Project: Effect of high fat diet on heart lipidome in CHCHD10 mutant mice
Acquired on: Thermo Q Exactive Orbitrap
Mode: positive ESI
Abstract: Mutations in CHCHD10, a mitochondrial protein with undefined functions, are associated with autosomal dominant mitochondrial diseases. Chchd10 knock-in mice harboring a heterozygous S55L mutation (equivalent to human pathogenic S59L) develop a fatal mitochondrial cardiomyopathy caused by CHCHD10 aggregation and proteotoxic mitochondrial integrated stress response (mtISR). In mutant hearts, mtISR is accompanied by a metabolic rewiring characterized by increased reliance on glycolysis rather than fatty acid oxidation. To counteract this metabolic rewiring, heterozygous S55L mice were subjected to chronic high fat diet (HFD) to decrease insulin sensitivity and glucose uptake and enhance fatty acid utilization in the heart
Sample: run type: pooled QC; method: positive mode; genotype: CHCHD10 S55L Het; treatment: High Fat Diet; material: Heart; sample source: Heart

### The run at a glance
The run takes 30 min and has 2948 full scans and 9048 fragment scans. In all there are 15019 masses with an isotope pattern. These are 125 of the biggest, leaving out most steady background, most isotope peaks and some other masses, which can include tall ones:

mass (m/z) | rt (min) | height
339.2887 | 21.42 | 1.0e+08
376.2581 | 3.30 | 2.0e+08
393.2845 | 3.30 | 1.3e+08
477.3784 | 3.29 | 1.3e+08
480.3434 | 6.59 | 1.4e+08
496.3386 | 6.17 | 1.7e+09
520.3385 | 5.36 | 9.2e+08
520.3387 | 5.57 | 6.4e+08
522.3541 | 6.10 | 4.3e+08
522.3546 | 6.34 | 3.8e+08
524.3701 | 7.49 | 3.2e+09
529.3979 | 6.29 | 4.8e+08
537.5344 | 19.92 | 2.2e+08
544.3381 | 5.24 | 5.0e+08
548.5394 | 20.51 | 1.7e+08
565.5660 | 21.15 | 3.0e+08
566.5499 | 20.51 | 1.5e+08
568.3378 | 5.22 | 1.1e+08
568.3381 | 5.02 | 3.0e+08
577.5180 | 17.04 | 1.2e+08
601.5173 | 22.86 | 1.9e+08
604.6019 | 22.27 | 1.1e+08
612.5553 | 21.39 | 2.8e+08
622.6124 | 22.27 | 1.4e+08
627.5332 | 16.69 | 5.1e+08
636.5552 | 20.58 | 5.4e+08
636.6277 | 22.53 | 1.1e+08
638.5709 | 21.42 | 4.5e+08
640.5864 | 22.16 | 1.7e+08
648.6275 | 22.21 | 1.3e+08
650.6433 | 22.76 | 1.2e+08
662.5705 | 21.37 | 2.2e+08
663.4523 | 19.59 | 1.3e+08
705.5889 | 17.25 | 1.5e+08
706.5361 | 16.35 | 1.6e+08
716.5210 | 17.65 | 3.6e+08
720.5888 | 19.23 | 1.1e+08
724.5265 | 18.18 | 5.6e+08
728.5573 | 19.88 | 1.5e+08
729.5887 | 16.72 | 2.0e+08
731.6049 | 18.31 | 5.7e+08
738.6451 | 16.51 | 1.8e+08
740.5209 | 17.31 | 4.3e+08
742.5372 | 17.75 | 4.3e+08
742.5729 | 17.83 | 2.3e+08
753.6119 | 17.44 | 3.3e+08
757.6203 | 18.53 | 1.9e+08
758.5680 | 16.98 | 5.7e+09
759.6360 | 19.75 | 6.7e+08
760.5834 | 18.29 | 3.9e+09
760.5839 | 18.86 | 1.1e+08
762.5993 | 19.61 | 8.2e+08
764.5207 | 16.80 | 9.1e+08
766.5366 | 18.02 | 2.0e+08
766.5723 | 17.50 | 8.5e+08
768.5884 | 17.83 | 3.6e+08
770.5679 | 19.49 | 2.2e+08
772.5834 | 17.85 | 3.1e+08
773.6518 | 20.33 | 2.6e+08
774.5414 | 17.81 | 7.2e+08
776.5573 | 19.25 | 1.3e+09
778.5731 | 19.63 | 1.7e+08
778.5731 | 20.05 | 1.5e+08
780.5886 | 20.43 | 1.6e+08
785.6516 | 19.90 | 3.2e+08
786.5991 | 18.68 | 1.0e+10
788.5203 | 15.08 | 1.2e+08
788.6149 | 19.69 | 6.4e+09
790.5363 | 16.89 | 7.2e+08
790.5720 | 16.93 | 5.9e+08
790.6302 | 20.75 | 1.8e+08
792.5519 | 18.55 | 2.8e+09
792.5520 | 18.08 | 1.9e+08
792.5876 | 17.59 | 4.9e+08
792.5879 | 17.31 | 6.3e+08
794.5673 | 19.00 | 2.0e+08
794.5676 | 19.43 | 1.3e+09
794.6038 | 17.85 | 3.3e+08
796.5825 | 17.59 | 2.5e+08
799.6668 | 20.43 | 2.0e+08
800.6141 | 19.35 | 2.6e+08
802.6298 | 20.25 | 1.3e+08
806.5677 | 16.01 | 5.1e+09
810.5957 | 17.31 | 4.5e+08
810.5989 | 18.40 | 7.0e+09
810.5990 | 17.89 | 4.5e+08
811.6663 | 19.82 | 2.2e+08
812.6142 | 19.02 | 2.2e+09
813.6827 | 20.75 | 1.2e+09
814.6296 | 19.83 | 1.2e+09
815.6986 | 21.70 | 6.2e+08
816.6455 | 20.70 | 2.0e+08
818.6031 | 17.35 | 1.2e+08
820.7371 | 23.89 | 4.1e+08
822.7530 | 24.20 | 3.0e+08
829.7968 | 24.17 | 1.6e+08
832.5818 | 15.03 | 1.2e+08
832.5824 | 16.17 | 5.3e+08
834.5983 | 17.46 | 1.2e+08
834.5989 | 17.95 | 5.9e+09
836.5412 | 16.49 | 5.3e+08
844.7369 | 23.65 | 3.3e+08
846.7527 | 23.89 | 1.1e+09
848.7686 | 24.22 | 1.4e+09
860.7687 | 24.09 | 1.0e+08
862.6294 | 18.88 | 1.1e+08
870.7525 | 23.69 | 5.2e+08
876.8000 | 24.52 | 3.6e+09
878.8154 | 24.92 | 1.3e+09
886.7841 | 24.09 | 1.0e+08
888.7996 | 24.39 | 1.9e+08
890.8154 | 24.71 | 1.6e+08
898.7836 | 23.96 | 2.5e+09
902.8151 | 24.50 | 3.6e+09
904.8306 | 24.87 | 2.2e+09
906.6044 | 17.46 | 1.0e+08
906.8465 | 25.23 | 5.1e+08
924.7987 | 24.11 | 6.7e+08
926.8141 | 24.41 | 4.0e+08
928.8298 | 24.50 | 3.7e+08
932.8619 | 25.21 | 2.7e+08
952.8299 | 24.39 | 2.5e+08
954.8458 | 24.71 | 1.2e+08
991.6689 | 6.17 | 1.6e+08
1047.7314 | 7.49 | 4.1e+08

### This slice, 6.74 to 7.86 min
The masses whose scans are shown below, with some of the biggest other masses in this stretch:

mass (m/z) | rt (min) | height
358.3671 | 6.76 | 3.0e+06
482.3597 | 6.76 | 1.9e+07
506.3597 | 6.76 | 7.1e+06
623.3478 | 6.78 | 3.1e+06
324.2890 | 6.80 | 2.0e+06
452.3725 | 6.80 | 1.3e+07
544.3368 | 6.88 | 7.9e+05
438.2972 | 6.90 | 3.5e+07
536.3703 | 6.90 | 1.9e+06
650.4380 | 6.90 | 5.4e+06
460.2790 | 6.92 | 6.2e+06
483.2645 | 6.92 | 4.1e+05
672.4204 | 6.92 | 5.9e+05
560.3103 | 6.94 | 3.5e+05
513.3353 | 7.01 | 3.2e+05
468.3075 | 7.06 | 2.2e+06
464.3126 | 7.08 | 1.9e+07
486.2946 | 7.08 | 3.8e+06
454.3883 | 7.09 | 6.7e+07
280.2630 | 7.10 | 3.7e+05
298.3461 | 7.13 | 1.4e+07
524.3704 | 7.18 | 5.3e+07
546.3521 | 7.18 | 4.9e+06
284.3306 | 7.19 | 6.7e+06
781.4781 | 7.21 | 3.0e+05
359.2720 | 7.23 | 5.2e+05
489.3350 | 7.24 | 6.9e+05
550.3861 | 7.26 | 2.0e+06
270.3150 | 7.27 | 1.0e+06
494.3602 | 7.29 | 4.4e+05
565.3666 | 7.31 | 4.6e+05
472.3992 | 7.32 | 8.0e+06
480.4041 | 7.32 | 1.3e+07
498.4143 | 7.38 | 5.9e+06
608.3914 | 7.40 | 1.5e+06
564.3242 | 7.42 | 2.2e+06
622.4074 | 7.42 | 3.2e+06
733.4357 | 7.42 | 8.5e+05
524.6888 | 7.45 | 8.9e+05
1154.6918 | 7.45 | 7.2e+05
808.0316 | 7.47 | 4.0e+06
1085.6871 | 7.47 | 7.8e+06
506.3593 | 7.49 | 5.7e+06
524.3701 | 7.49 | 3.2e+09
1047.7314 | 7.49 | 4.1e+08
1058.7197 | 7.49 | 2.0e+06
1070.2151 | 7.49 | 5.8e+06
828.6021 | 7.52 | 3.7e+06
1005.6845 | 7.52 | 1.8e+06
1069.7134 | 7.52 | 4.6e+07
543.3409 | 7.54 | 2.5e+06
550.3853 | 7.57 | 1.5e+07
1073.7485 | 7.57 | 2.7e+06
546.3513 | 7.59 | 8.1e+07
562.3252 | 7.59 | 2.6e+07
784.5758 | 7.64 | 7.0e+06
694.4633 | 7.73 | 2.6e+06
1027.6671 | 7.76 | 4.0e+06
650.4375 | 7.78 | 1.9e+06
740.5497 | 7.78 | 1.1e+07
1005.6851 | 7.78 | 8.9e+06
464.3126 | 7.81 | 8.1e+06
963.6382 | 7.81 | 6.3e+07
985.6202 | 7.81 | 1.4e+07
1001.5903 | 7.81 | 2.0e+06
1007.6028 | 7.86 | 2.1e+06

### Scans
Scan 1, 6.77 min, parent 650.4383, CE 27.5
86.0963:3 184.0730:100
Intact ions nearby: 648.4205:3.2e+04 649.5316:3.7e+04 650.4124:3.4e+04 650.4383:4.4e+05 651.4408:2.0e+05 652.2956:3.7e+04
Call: Ion C33H65NO9P+, likely [M+H]+ of C33H64NO9P; structure open. Estimated probability 0.91. Class: Glycerophospholipids.

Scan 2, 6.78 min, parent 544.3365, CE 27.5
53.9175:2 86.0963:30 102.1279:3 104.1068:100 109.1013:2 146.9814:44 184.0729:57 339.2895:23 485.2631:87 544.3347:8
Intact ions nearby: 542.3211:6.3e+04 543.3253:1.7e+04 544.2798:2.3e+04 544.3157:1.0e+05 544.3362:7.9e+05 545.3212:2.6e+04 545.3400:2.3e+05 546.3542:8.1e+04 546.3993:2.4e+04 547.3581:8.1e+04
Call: Assigned ions: 485.2631 C23H43NaO7P+, 339.2895 C21H39O3+, 146.9814 C2H5NaO4P+, 109.1013 C8H13+, 104.1068 C5H14NO+, 86.0963 C5H12N+. LPC 18:1, C26H52NO7P, [M+Na]+ (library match). (lysophosphatidylcholine)

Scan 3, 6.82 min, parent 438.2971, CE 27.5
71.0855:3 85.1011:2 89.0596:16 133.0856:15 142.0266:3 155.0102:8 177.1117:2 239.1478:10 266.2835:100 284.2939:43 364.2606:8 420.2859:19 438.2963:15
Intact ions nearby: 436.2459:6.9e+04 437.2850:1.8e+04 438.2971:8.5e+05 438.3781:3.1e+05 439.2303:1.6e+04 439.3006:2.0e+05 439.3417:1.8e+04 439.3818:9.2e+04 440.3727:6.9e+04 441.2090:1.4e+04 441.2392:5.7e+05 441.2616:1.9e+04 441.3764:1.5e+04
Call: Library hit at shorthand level: LPE O-16:1 | C21H44NO6P | [M+H]+. Belongs to ether lysophosphatidylethanolamine.

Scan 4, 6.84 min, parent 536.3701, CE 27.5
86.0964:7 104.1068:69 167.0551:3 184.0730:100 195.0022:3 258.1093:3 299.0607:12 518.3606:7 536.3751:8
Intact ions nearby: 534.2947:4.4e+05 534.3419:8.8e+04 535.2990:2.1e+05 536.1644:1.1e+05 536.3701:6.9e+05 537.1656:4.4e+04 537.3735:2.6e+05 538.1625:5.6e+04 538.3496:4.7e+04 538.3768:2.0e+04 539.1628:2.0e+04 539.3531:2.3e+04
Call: Fragment formulas: 104.1068 C5H14NO+, 86.0964 C5H12N+. Level 3: LPC 19:1 | C27H54NO7P | [M+H]+.

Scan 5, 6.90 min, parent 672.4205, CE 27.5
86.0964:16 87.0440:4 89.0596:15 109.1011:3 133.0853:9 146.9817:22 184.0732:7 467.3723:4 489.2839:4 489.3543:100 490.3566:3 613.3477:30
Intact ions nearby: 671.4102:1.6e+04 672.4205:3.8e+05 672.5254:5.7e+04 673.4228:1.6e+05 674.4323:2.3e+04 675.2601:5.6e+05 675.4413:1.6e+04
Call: Comes out with scan 1, and together they fit one molecule, C33H64NO9P, as [M+H]+ there and [M+Na]+ here. Peaks explained: 613.3477 C30H55NaO9P+, 489.3543 C28H50NaO5+, 146.9817 C2H5NaO4P+. [M+Na]+ of PC 25:1;O, C33H64NO9P. Estimated probability 0.93.

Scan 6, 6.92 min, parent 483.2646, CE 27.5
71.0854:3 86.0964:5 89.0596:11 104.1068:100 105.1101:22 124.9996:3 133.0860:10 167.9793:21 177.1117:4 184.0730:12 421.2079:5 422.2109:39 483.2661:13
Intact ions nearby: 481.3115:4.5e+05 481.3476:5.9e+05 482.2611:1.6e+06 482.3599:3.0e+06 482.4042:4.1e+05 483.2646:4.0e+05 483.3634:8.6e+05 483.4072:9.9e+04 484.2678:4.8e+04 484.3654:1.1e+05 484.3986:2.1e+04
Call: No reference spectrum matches. Formula: undetermined. Small ions: 133.0860 C6H13O3+, 104.1068 C5H14NO+, 89.0596 C4H9O2+, 86.0964 C5H12N+. Commonly read as 104.1068 (choline), though other structures fit. The spectrum may be mixed.

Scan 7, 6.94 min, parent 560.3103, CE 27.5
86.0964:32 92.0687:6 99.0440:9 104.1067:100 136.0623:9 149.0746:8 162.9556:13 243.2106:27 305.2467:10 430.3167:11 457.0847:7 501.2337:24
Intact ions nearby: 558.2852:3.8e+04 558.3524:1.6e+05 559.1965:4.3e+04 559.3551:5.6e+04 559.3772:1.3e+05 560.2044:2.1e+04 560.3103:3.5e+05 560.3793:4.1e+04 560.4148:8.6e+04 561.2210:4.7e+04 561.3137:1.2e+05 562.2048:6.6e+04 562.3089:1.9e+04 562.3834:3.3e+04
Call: Fragments: 104.1067 C5H14NO+, 86.0964 C5H12N+. Probably LPC 18:1, C26H52NO7P, as [M+K]+. Estimated probability 0.84.

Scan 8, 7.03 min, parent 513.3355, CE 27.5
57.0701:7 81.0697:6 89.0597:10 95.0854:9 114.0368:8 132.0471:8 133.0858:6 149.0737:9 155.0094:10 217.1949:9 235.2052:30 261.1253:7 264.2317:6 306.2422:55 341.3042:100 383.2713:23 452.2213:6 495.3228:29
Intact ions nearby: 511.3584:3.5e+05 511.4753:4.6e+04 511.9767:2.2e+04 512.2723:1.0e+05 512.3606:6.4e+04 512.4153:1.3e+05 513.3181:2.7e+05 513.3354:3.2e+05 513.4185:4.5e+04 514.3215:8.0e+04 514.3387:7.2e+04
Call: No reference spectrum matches. Candidate ion formulas, none certain: C27H49N2O5S+, score 0.31. Small ions: 133.0858 C6H13O3+, 95.0854 C7H11+, 89.0597 C4H9O2+, 81.0697 C6H9+, 57.0701 C4H9+.

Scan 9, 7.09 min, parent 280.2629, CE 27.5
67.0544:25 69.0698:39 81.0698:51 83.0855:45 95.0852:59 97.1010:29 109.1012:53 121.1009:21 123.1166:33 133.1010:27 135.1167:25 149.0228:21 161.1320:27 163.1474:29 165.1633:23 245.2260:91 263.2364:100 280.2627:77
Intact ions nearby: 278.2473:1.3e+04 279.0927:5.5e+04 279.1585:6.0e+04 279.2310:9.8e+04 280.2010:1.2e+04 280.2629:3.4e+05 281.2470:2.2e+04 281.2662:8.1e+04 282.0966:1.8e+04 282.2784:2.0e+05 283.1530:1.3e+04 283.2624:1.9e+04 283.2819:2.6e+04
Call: Peaks explained: 263.2364 C18H31O+, 245.2260 C18H29+, 95.0852 C7H11+. A weak lead: FA 18:2 amide, C18H33NO, [M+H]+. Estimated probability 0.69.

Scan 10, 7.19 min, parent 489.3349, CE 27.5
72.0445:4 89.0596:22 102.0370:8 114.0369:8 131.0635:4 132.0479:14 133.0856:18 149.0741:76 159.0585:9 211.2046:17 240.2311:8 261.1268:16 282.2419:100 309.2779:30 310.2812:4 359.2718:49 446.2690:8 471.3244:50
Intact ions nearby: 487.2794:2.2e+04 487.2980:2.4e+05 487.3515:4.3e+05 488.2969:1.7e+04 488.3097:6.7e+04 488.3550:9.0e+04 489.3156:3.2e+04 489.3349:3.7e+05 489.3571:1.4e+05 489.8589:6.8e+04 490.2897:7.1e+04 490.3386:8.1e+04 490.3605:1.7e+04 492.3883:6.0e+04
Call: Assigned product ions: 471.3244 C25H47N2O4S+, 359.2718 C19H39N2O2S+, 282.2419 C17H32NO2+, 149.0741 C5H13N2OS+. Ion C25H49N2O5S+, likely [M+H]+ of C25H48N2O5S; structure open. Estimated probability 0.97.
Structure candidates for C25H48N2O5S [M+H]+, most likely first: CCCCCCCCCCCCCC(=O)SCCNC(=O)CCNC(=O)C(O)C(C)(C)CO (in silico), p=11%; CCCCCCCCCCCCCC(=O)N(CCC(=O)NCCS)C(=O)C(O)C(C)(C)CO, p=11%; none of these, p=78%

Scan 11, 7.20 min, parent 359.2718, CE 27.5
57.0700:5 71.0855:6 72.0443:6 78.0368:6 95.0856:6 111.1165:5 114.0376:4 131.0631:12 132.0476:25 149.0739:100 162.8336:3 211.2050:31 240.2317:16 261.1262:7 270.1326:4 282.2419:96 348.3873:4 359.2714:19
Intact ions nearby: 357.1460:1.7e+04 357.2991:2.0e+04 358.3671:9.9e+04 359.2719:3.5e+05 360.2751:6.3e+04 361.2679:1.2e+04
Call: Fragments: 282.2419 C17H32NO2+, 240.2317 C15H30NO+, 211.2050 C14H27O+, 149.0739 C5H13N2OS+, 132.0476 C5H10NOS+, 131.0631 C5H11N2S+. Ion formula C19H39N2O2S+; adduct and structure open. Estimated probability 0.93.

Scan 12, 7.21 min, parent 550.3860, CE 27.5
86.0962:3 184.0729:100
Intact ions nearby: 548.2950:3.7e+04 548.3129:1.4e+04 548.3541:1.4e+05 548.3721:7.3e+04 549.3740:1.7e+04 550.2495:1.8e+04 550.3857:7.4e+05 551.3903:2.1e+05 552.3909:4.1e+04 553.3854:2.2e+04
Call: [M+H]+ of LPC 20:1, C28H56NO7P. Estimated probability 0.98.

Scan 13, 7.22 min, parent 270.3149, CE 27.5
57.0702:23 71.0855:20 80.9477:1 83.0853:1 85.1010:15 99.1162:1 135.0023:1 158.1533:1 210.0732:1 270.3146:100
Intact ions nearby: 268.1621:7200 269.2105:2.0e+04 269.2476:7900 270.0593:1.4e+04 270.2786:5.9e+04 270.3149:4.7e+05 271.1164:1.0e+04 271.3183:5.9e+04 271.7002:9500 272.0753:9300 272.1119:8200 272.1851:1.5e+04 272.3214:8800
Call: Assigned product ions: 71.0855 C5H11+, 57.0702 C4H9+. Ion formula C18H40N+; adduct and structure open. Estimated probability 1.00. Class: Organonitrogen compounds.

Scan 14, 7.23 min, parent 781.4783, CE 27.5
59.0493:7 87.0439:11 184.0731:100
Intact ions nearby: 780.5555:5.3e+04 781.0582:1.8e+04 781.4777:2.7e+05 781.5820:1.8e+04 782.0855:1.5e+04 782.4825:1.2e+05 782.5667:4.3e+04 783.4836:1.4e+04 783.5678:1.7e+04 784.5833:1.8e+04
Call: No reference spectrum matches. Formula: undetermined. Small ions: 87.0439 C4H7O2+, 59.0493 C3H7O+.

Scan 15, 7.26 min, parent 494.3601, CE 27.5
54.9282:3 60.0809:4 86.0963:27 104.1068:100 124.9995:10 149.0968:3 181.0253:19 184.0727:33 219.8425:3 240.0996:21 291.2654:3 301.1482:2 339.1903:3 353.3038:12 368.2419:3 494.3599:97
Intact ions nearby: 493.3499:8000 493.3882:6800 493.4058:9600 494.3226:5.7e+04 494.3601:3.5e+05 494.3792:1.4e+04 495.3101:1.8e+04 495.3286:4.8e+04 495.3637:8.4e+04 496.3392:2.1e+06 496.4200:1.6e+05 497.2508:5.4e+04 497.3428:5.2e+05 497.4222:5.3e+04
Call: Fragment formulas: 104.1068 C5H14NO+, 86.0963 C5H12N+. Ion C25H53NO6P+, likely [M+H]+ of C25H52NO6P; structure open. Estimated probability 0.96. Class: Glycerophospholipids.

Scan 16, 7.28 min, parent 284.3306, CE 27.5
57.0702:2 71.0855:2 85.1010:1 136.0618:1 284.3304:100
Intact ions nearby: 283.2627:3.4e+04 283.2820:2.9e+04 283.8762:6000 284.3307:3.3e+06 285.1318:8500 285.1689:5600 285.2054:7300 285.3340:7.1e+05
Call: Peaks explained: 71.0855 C5H11+, 57.0702 C4H9+. Ion formula C19H42N+; adduct and structure open. Estimated probability 1.00. Class: Organonitrogen compounds.

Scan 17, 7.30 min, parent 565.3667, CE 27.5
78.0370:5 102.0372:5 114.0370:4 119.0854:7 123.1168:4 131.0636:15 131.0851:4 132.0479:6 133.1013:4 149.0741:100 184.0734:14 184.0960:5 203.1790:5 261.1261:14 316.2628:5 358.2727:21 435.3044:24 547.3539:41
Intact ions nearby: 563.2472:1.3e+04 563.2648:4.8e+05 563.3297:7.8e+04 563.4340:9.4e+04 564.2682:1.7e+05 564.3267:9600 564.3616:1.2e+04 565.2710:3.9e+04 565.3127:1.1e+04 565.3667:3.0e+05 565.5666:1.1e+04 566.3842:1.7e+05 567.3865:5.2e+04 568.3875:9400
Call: Fragments: 547.3539 C31H51N2O4S+, 149.0741 C5H13N2OS+. Ion C31H53N2O5S+, likely [M+H]+ of C31H52N2O5S; structure open. Estimated probability 0.94.
Structure candidates for C31H52N2O5S [M+H]+, most likely first: CCCCCC=CCC=CCC=CCC=CCCCC(=O)SCCNC(=O)CCNC(=O)C(O)C(C)(C)CO (in silico), p=15%; none of these, p=85%

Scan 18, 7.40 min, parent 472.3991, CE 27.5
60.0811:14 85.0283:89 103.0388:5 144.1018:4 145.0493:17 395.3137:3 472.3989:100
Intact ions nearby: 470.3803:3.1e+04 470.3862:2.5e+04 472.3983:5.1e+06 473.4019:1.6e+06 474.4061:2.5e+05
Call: Assigned ions: 145.0493 C6H9O4+, 103.0388 C4H7O3+, 85.0283 C4H5O2+, 60.0811 C3H10N+. CAR 20:0;O, C27H53NO5, [M+H]+; acylcarnitine by its class-specific fragments.

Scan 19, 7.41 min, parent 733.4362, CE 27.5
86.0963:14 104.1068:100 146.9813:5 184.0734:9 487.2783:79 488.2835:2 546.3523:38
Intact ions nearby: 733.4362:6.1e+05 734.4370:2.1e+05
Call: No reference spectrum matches. Candidate ion formulas, none certain: C38H61N4O10+, score 0.12. Small ions: 104.1068 C5H14NO+, 86.0963 C5H12N+. Commonly read as 104.1068 (choline), though other structures fit.

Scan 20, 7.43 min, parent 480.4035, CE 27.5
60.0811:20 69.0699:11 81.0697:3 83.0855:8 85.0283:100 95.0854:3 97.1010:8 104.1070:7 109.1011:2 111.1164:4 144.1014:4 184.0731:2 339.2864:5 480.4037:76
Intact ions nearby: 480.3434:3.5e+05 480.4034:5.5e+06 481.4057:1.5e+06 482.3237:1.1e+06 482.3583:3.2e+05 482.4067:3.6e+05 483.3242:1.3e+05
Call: Ion formula C29H54NO4+; adduct and structure open. Estimated probability 1.00. Class: Fatty Acyls.

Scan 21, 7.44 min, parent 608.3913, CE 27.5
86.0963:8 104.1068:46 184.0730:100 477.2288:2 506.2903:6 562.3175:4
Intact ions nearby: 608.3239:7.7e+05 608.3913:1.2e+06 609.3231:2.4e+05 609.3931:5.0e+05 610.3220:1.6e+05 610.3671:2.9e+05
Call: Assigned product ions: 104.1068 C5H14NO+, 86.0963 C5H12N+. Ion formula C30H59NO9P+; adduct and structure open. Estimated probability 0.96. Class: Glycerophospholipids.

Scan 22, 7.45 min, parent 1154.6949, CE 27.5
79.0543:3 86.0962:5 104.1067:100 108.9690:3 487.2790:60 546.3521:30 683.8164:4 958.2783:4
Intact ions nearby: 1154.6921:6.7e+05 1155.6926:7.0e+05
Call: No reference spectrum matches. Formula: undetermined. Small ions: 104.1067 C5H14NO+, 86.0962 C5H12N+. Commonly read as 104.1067 (choline), though other structures fit.

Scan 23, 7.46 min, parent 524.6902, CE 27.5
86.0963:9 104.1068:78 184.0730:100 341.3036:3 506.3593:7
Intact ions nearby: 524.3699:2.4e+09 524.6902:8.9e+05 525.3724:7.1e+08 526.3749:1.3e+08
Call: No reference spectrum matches. Formula: undetermined. Small ions: 104.1068 C5H14NO+, 86.0963 C5H12N+. Commonly read as 104.1068 (choline), though other structures fit. The spectrum may be mixed.

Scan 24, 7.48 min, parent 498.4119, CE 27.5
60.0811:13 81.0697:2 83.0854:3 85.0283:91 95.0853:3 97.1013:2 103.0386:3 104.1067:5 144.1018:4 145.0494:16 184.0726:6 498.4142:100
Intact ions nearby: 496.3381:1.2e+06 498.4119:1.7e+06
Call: Fragment formulas: 145.0494 C6H9O4+, 85.0283 C4H5O2+. CAR 22:1;O, C29H55NO5, [M+H]+; acylcarnitine by its class-specific fragments.

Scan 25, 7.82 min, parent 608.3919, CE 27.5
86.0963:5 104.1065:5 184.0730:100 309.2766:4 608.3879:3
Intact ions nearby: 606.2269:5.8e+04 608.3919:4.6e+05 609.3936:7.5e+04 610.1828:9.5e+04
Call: Assigned ions: 104.1065 C5H14NO+, 86.0963 C5H12N+. Ion formula C30H59NO9P+; adduct and structure open. Estimated probability 0.96. Class: Glycerophospholipids.

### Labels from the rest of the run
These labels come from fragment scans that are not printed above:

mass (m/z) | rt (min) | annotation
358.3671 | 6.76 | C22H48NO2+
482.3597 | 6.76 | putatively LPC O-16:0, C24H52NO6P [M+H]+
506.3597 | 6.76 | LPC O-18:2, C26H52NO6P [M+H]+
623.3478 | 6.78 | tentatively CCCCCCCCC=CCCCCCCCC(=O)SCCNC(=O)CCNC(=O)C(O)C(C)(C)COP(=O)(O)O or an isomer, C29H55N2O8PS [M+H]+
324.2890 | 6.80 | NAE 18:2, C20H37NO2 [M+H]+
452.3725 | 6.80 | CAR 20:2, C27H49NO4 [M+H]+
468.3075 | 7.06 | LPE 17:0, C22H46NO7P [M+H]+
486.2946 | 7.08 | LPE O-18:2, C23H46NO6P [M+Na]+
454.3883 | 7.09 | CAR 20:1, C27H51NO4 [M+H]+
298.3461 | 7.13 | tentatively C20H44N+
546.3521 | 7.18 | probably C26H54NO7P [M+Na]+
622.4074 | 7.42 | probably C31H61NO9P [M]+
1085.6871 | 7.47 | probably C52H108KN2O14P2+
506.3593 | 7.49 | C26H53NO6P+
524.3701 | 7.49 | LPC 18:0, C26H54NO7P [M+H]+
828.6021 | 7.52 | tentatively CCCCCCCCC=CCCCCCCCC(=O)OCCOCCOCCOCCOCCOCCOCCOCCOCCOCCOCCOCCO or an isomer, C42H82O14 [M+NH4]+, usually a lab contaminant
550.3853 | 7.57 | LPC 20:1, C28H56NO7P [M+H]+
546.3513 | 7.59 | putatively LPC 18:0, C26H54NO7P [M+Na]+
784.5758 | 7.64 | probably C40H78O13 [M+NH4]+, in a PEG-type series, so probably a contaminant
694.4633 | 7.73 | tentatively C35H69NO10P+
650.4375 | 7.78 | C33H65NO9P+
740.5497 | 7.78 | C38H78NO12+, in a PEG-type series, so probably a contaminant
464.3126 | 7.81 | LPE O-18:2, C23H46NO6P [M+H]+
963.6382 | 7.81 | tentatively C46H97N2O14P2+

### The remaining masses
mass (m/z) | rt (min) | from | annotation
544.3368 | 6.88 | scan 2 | putatively LPC 18:1, C26H52NO7P [M+Na]+
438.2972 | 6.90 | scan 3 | putatively LPE O-16:1, C21H44NO6P [M+H]+
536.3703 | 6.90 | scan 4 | LPC 19:1, C27H54NO7P [M+H]+
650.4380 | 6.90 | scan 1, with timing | probably [M+H]+ of the molecule that gives 672.4204 (PC 25:1;O)
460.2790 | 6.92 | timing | probably [M+Na]+ of the molecule that gives 438.2972 (putatively LPE O-16:1)
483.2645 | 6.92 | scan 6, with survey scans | probably an isotope peak of 482.2611
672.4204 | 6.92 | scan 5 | PC 25:1;O, C33H64NO9P [M+Na]+
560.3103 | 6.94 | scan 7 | likely LPC 18:1, C26H52NO7P [M+K]+
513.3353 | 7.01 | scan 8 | no label
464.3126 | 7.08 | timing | probably [M+H]+ of the molecule that gives 486.2946 (LPE O-18:2)
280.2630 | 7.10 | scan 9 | tentatively FA 18:2 amide, C18H33NO [M+H]+
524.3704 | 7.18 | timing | probably [M+H]+ of the molecule that gives 546.3521 (C26H54NO7P)
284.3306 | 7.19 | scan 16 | C19H42N+
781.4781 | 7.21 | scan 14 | no label
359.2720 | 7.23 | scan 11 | C19H39N2O2S+
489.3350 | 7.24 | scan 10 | probably C25H48N2O5S [M+H]+
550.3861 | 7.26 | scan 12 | LPC 20:1, C28H56NO7P [M+H]+
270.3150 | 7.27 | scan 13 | C18H40N+
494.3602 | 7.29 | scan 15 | probably C25H52NO6P [M+H]+
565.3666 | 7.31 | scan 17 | probably C31H52N2O5S [M+H]+
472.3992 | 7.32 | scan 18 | CAR 20:0;O, C27H53NO5 [M+H]+
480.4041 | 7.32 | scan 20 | C29H54NO4+
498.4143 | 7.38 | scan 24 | CAR 22:1;O, C29H55NO5 [M+H]+
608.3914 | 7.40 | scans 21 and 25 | C30H59NO9P+
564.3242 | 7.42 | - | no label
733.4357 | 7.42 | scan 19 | no label
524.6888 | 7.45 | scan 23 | no label
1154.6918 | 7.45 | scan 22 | no label
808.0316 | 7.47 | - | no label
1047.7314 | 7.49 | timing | probably [2M+H]+ of the molecule that gives 524.3701 (LPC 18:0)
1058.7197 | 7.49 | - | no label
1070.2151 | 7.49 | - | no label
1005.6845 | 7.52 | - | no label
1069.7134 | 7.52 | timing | probably [2M+Na]+ of the molecule that gives 524.3701 (LPC 18:0)
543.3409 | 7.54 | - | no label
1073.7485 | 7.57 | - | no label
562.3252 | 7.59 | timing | probably [M+K]+ of the molecule that gives 546.3513 (putatively LPC 18:0)
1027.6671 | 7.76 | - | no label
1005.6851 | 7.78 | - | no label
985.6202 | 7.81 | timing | probably [M+Na]+ of the molecule that gives 963.6382 (tentatively C46H96N2O14P2)
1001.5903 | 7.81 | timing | probably [M+K]+ of the molecule that gives 963.6382 (tentatively C46H96N2O14P2)
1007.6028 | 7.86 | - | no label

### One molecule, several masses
- At 6.90 min, 2 masses probably come from one molecule, putatively LPE O-16:1 (C21H44NO6P): 438.2972 [M+H]+ and 460.2790 [M+Na]+.
- At 6.92 min, 2 masses probably come from one molecule, PC 25:1;O (C33H64NO9P): 672.4204 [M+Na]+ and 650.4380 [M+H]+.
- At 7.08 min, 2 masses probably come from one molecule, LPE O-18:2 (C23H46NO6P): 486.2946 [M+Na]+ and 464.3126 [M+H]+.
- At 7.18 min, 2 masses probably come from one molecule, C26H54NO7P: 546.3521 [M+Na]+ and 524.3704 [M+H]+.
- At 7.49 min, 3 masses probably come from one molecule, LPC 18:0 (C26H54NO7P): 524.3701 [M+H]+, 1047.7314 [2M+H]+ and 1069.7134 [2M+Na]+.
- At 7.59 min, 2 masses probably come from one molecule, putatively LPC 18:0 (C26H54NO7P): 546.3513 [M+Na]+ and 562.3252 [M+K]+.
- At 7.81 min, 3 masses probably come from one molecule, C46H96N2O14P2: 963.6382 [M+H]+, 985.6202 [M+Na]+ and 1001.5903 [M+K]+.